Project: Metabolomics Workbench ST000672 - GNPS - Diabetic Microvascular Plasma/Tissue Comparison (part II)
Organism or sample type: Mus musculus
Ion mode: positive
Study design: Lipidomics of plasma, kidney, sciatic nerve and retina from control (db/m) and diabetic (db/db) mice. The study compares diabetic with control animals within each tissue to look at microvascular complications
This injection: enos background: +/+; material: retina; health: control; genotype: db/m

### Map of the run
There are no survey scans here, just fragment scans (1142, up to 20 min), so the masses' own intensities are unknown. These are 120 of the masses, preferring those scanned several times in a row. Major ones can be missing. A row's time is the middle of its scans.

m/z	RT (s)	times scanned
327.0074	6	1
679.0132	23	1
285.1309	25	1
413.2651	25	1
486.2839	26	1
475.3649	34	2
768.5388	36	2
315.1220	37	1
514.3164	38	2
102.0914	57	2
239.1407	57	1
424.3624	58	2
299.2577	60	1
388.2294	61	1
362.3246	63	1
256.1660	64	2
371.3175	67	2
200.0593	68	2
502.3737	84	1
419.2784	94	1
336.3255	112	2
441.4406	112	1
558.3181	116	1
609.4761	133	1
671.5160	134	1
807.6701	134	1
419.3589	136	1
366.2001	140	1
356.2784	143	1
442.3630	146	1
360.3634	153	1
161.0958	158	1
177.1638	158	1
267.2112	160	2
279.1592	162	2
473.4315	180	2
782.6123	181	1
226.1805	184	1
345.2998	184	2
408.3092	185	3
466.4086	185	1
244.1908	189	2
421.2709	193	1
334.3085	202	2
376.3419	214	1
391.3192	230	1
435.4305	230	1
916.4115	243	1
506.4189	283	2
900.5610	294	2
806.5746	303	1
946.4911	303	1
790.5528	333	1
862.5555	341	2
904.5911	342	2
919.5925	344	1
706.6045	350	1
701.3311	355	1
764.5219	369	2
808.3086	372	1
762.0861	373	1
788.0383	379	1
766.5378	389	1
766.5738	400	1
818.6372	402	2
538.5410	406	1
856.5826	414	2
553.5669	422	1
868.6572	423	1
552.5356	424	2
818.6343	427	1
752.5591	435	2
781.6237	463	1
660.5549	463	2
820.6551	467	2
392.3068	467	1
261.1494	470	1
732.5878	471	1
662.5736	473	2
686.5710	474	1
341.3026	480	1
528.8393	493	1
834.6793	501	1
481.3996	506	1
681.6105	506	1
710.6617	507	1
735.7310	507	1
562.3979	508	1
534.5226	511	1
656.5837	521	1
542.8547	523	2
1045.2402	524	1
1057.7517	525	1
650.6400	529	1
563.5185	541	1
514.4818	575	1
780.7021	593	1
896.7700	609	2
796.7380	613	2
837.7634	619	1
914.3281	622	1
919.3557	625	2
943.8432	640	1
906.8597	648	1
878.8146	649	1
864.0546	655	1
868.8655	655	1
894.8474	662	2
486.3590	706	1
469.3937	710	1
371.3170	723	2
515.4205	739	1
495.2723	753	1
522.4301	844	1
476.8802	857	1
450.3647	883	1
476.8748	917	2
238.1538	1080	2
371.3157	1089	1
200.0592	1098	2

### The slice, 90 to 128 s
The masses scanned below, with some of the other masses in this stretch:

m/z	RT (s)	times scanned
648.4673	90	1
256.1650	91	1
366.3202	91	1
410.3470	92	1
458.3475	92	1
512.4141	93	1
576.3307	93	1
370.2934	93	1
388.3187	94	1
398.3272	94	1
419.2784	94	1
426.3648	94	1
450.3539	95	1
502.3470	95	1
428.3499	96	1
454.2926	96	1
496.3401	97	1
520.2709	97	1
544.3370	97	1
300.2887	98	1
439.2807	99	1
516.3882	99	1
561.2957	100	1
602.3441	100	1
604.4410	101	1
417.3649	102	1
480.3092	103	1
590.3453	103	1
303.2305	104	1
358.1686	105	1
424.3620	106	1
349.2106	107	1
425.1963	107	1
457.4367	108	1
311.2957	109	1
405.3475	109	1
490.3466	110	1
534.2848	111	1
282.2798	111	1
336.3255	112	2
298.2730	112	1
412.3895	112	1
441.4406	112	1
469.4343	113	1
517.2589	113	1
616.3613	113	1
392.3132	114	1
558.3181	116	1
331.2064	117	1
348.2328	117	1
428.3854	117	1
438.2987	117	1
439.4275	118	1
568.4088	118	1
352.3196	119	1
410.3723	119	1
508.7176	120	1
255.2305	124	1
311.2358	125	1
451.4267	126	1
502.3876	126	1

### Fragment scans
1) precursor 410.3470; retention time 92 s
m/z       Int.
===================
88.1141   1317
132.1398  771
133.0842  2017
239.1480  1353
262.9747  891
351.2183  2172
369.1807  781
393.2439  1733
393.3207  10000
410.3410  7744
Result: Mass differences fit NH3 to 393.3207. Formula candidates: C25H48NOS+ 0.10. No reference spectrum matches.

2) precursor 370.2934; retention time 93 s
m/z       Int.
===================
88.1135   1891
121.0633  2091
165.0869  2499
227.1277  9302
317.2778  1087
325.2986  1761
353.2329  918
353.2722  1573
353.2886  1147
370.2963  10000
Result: Likely formula C21H36O4 ([M+NH4]+, ion C21H40NO4+). A better scan would help confirm this. Confidence 0.88.
Annotated peaks:
m/z 227.1277 C12H19O4+
m/z 370.2963 C21H40NO4+ (precursor)
Structure candidates for C21H36O4 [M+NH4]+, most likely first:
35% CCCCCCC(C)(C)c1ccc(OCCOCCOCCO)cc1
65% other

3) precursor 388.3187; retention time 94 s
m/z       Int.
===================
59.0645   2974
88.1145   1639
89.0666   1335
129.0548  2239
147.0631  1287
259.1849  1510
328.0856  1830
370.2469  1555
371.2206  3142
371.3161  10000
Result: Ion formula probably C25H42NO2+. A better scan would help confirm this.

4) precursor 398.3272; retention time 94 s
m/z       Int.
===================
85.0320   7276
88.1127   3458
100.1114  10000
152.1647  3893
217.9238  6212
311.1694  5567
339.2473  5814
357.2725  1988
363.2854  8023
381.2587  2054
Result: Low-mass fragments fit 100.1114 C6H14N+, 88.1127 C5H14N+. Formula: undetermined. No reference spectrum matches.

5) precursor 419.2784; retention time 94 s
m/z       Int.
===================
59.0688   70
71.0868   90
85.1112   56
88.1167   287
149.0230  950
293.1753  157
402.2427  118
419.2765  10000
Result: Ion formula probably C25H39O5+. Confidence 0.72.
Annotated peaks:
m/z 71.0868 C5H11+
m/z 149.0230 C8H5O3+
m/z 293.1753 C17H25O4+
m/z 419.2765 C25H39O5+ (precursor)

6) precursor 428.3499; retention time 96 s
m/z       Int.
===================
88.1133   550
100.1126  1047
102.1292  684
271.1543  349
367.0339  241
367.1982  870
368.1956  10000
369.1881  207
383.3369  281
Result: Low-mass fragments fit 100.1126 C6H14N+, 88.1133 C5H14N+. Formula: undetermined. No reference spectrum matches.

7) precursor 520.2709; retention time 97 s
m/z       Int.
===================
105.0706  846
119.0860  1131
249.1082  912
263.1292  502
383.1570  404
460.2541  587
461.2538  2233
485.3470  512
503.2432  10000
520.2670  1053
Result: Ion formula probably C31H38NO6+. Confidence 0.58.
Annotated peaks:
m/z 105.0706 C8H9+
m/z 119.0860 C9H11+
m/z 263.1292 C15H19O4+
m/z 461.2538 C29H35NO4+•
m/z 503.2432 C31H35O6+
m/z 520.2670 C31H38NO6+ (precursor)

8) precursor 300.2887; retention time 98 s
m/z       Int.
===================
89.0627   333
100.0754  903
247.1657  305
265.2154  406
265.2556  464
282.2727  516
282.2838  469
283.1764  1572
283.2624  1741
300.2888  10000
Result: Ion formula C18H38NO2+; adduct and structure open.

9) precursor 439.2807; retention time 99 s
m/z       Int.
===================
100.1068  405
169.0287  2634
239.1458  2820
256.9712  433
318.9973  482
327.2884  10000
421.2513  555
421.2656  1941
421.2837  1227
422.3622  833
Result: Likely formula C21H43O7P ([M+H]+, ion C21H44O7P+). Confidence 0.73.
Annotated peaks:
m/z 327.2884 C20H39O3+
Structure candidates for C21H43O7P [M+H]+, most likely first:
17% CCCCCCCCCCCCCCCCC(=O)OCC(O)COP(=O)(O)OC (in silico)
83% other

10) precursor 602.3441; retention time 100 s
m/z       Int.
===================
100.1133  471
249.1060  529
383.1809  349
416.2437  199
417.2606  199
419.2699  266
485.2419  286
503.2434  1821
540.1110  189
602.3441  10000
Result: Ion formula C28H54NNaO9P+; adduct and structure open. A better scan would help confirm this.

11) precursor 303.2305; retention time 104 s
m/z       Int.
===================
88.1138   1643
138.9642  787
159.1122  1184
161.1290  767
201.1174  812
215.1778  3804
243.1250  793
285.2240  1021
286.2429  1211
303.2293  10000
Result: Formula: undetermined. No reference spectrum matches.

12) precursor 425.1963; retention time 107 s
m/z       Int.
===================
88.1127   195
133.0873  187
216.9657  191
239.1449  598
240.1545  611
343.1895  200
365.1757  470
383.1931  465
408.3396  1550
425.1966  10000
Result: Mass differences fit C2H4O2 to 365.1757. Low-mass fragments fit 88.1127 C5H14N+. Formula: undetermined. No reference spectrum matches.

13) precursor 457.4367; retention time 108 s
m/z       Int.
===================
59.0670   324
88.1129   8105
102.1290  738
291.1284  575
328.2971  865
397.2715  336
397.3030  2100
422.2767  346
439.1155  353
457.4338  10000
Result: Low-mass fragments fit 88.1129 C5H14N+. Formula candidates: C27H57N2O3+ 0.27. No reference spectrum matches.

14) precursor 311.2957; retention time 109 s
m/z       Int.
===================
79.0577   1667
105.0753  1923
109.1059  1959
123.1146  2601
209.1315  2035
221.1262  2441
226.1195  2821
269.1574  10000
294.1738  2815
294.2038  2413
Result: Ion formula probably C20H39O2+. A better scan would help confirm this.

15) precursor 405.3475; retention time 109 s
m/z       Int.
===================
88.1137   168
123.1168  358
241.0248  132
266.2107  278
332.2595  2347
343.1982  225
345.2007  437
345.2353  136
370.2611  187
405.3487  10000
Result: Likely formula C25H44N2O2 ([M+H]+, ion C25H45N2O2+). Confidence 0.71.
Annotated peaks:
m/z 123.1168 C9H15+
m/z 266.2107 C16H28NO2+
m/z 332.2595 C21H34NO2+
m/z 405.3487 C25H45N2O2+ (precursor)
Structure candidates for C25H44N2O2 [M+H]+, most likely first:
52% CCCCCCCCCCC=CC1CC(=O)N(C2CC(C)(C)NC(C)(C)C2)C1=O
48% other

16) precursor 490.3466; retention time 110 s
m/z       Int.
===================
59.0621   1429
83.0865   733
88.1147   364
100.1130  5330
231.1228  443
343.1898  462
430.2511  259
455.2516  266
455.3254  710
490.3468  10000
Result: Low-mass fragments fit 100.1130 C6H14N+, 83.0865 C6H11+. Formula: undetermined. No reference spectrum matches.

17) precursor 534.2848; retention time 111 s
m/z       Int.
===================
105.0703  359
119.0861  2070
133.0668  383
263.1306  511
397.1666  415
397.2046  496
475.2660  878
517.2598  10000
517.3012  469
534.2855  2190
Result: Mass differences fit NH3 to 517.2598. Low-mass fragments fit 119.0861 C9H11+. Formula: undetermined. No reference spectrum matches.

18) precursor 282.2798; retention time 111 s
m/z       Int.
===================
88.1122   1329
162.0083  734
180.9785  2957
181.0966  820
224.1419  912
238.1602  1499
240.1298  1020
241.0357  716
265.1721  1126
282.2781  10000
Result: Ion formula probably C18H36NO+.

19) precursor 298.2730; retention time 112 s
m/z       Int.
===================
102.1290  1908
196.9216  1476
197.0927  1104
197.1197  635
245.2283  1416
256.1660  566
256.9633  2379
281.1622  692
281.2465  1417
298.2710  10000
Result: Mass differences fit NH3 to 281.2465. Low-mass fragments fit 102.1290 C6H16N+. Formula: undetermined. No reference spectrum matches.

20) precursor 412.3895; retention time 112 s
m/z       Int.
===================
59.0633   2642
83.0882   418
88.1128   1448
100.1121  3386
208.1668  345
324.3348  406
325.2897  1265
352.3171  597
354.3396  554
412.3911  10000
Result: Low-mass fragments fit 100.1121 C6H14N+, 88.1128 C5H14N+. Formula: undetermined. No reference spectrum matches.

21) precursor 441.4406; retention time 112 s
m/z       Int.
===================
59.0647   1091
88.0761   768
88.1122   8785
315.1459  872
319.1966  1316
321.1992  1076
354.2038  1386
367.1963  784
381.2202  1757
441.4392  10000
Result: Low-mass fragments fit 88.1122 C5H14N+, 88.0761 C4H10NO+. Formula: undetermined. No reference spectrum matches.

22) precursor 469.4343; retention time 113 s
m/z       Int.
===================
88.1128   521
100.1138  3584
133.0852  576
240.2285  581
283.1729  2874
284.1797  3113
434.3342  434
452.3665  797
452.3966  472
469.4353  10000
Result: Low-mass fragments fit 88.1128 C5H14N+. Formula: undetermined. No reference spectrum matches.

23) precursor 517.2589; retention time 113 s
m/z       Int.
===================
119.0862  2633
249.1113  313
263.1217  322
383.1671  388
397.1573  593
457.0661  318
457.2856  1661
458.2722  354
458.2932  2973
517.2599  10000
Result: Low-mass fragments fit 119.0862 C9H11+. Formula: undetermined. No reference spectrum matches.

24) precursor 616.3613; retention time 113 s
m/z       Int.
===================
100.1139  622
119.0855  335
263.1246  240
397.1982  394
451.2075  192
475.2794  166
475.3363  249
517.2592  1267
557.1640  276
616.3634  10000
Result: Low-mass fragments fit 119.0855 C9H11+. Formula: undetermined. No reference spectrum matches.

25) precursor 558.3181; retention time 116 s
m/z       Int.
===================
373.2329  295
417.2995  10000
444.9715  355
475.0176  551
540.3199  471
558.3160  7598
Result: Ion formula probably C28H49NO8P+. Confidence 0.68. Class: Glycerophospholipids.
Annotated peaks:
m/z 417.2995 C26H41O4+
m/z 558.3160 C28H49NO8P+ (precursor)

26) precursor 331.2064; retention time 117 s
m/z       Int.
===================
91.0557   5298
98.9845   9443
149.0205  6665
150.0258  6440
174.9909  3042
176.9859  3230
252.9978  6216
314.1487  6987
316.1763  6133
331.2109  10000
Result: Formula: undetermined. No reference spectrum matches.

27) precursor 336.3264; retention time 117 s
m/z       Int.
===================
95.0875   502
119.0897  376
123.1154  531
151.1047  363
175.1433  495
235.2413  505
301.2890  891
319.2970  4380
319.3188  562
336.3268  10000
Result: Ion formula probably C22H42NO+.

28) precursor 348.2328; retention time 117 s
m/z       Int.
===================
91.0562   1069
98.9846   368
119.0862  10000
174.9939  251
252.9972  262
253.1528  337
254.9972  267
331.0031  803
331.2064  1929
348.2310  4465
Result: Mass differences fit NH3 to 331.2064. Formula candidates: C24H30NO+ 0.93. If right, neutral C24H29NO, [M+H]+. If C24H30NO+: peaks explained: 331.2064 C24H27O+, 119.0862 C9H11+. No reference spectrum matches.

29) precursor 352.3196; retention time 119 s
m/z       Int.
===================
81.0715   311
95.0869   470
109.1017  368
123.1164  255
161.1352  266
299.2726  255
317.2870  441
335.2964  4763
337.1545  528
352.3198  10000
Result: Ion formula probably C22H42NO2+. A better scan would help confirm this. Confidence 0.86.
Annotated peaks:
m/z 109.1017 C8H13+
m/z 123.1164 C9H15+
m/z 299.2726 C22H35+
m/z 335.2964 C22H39O2+
m/z 352.3198 C22H42NO2+ (precursor)

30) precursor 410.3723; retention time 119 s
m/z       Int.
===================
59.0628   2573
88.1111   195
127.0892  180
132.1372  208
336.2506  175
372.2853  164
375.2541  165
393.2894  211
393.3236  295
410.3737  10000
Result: Low-mass fragments fit 132.1372 C7H18NO+, 88.1111 C5H14N+. Formula: undetermined. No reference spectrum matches.

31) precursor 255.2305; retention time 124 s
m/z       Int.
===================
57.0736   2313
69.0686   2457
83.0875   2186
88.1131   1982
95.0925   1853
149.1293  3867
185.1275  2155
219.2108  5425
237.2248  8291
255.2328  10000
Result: Ion formula probably C16H31O2+.

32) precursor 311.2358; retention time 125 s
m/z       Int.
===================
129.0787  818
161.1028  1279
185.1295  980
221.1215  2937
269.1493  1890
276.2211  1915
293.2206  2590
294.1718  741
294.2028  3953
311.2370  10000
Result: Ion formula probably C22H31O+. A better scan would help confirm this.

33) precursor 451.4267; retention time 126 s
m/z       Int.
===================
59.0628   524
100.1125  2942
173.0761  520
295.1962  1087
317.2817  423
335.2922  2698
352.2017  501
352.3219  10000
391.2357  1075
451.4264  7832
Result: Low-mass fragments fit 100.1125 C6H14N+. Formula candidates: C28H55N2O2+ 0.46. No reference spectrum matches.

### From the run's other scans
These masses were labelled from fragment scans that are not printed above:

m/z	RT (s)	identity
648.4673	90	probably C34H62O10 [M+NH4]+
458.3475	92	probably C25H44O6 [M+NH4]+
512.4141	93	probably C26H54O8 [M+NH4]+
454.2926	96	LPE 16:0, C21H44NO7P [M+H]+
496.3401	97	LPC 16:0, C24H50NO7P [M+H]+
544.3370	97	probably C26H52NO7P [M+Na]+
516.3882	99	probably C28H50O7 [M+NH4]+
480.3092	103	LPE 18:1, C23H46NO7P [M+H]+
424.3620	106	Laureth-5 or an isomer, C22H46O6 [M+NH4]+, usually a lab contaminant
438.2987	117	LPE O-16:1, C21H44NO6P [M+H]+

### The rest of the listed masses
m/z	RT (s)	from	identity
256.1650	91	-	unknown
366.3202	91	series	probably a PEG-type polymer or detergent, in a series 44.026 Da apart in neutral mass
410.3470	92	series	probably a PEG-type polymer or detergent, in a series 44.026 Da apart in neutral mass
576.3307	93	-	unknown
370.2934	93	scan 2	probably C21H36O4 [M+NH4]+
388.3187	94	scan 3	tentatively C25H42NO2+
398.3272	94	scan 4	unknown
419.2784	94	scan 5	tentatively C25H39O5+
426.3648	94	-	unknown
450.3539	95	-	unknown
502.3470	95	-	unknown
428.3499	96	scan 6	unknown
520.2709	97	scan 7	tentatively C31H38NO6+
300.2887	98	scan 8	probably C18H38NO2+
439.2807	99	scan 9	probably C21H43O7P [M+H]+
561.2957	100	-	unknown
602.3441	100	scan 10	probably C28H54NNaO9P+
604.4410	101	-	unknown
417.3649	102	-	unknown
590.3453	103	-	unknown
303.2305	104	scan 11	unknown
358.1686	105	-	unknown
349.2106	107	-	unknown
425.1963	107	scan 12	unknown
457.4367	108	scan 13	unknown
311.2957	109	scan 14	tentatively C20H39O2+
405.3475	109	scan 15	probably C25H44N2O2 [M+H]+
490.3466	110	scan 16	unknown
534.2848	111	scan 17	unknown
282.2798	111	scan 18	tentatively C18H36NO+
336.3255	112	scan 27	tentatively C22H42NO+
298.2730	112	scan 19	unknown
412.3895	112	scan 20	unknown
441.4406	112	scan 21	unknown
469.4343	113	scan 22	unknown
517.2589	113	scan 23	unknown
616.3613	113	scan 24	unknown
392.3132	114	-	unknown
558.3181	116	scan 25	tentatively C28H49NO8P+
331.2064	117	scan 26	unknown
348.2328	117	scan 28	unknown
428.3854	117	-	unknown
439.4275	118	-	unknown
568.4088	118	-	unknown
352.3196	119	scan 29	tentatively C22H42NO2+
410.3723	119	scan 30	unknown
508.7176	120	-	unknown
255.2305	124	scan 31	tentatively C16H31O2+
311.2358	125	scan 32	tentatively C22H31O+
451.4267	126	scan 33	unknown
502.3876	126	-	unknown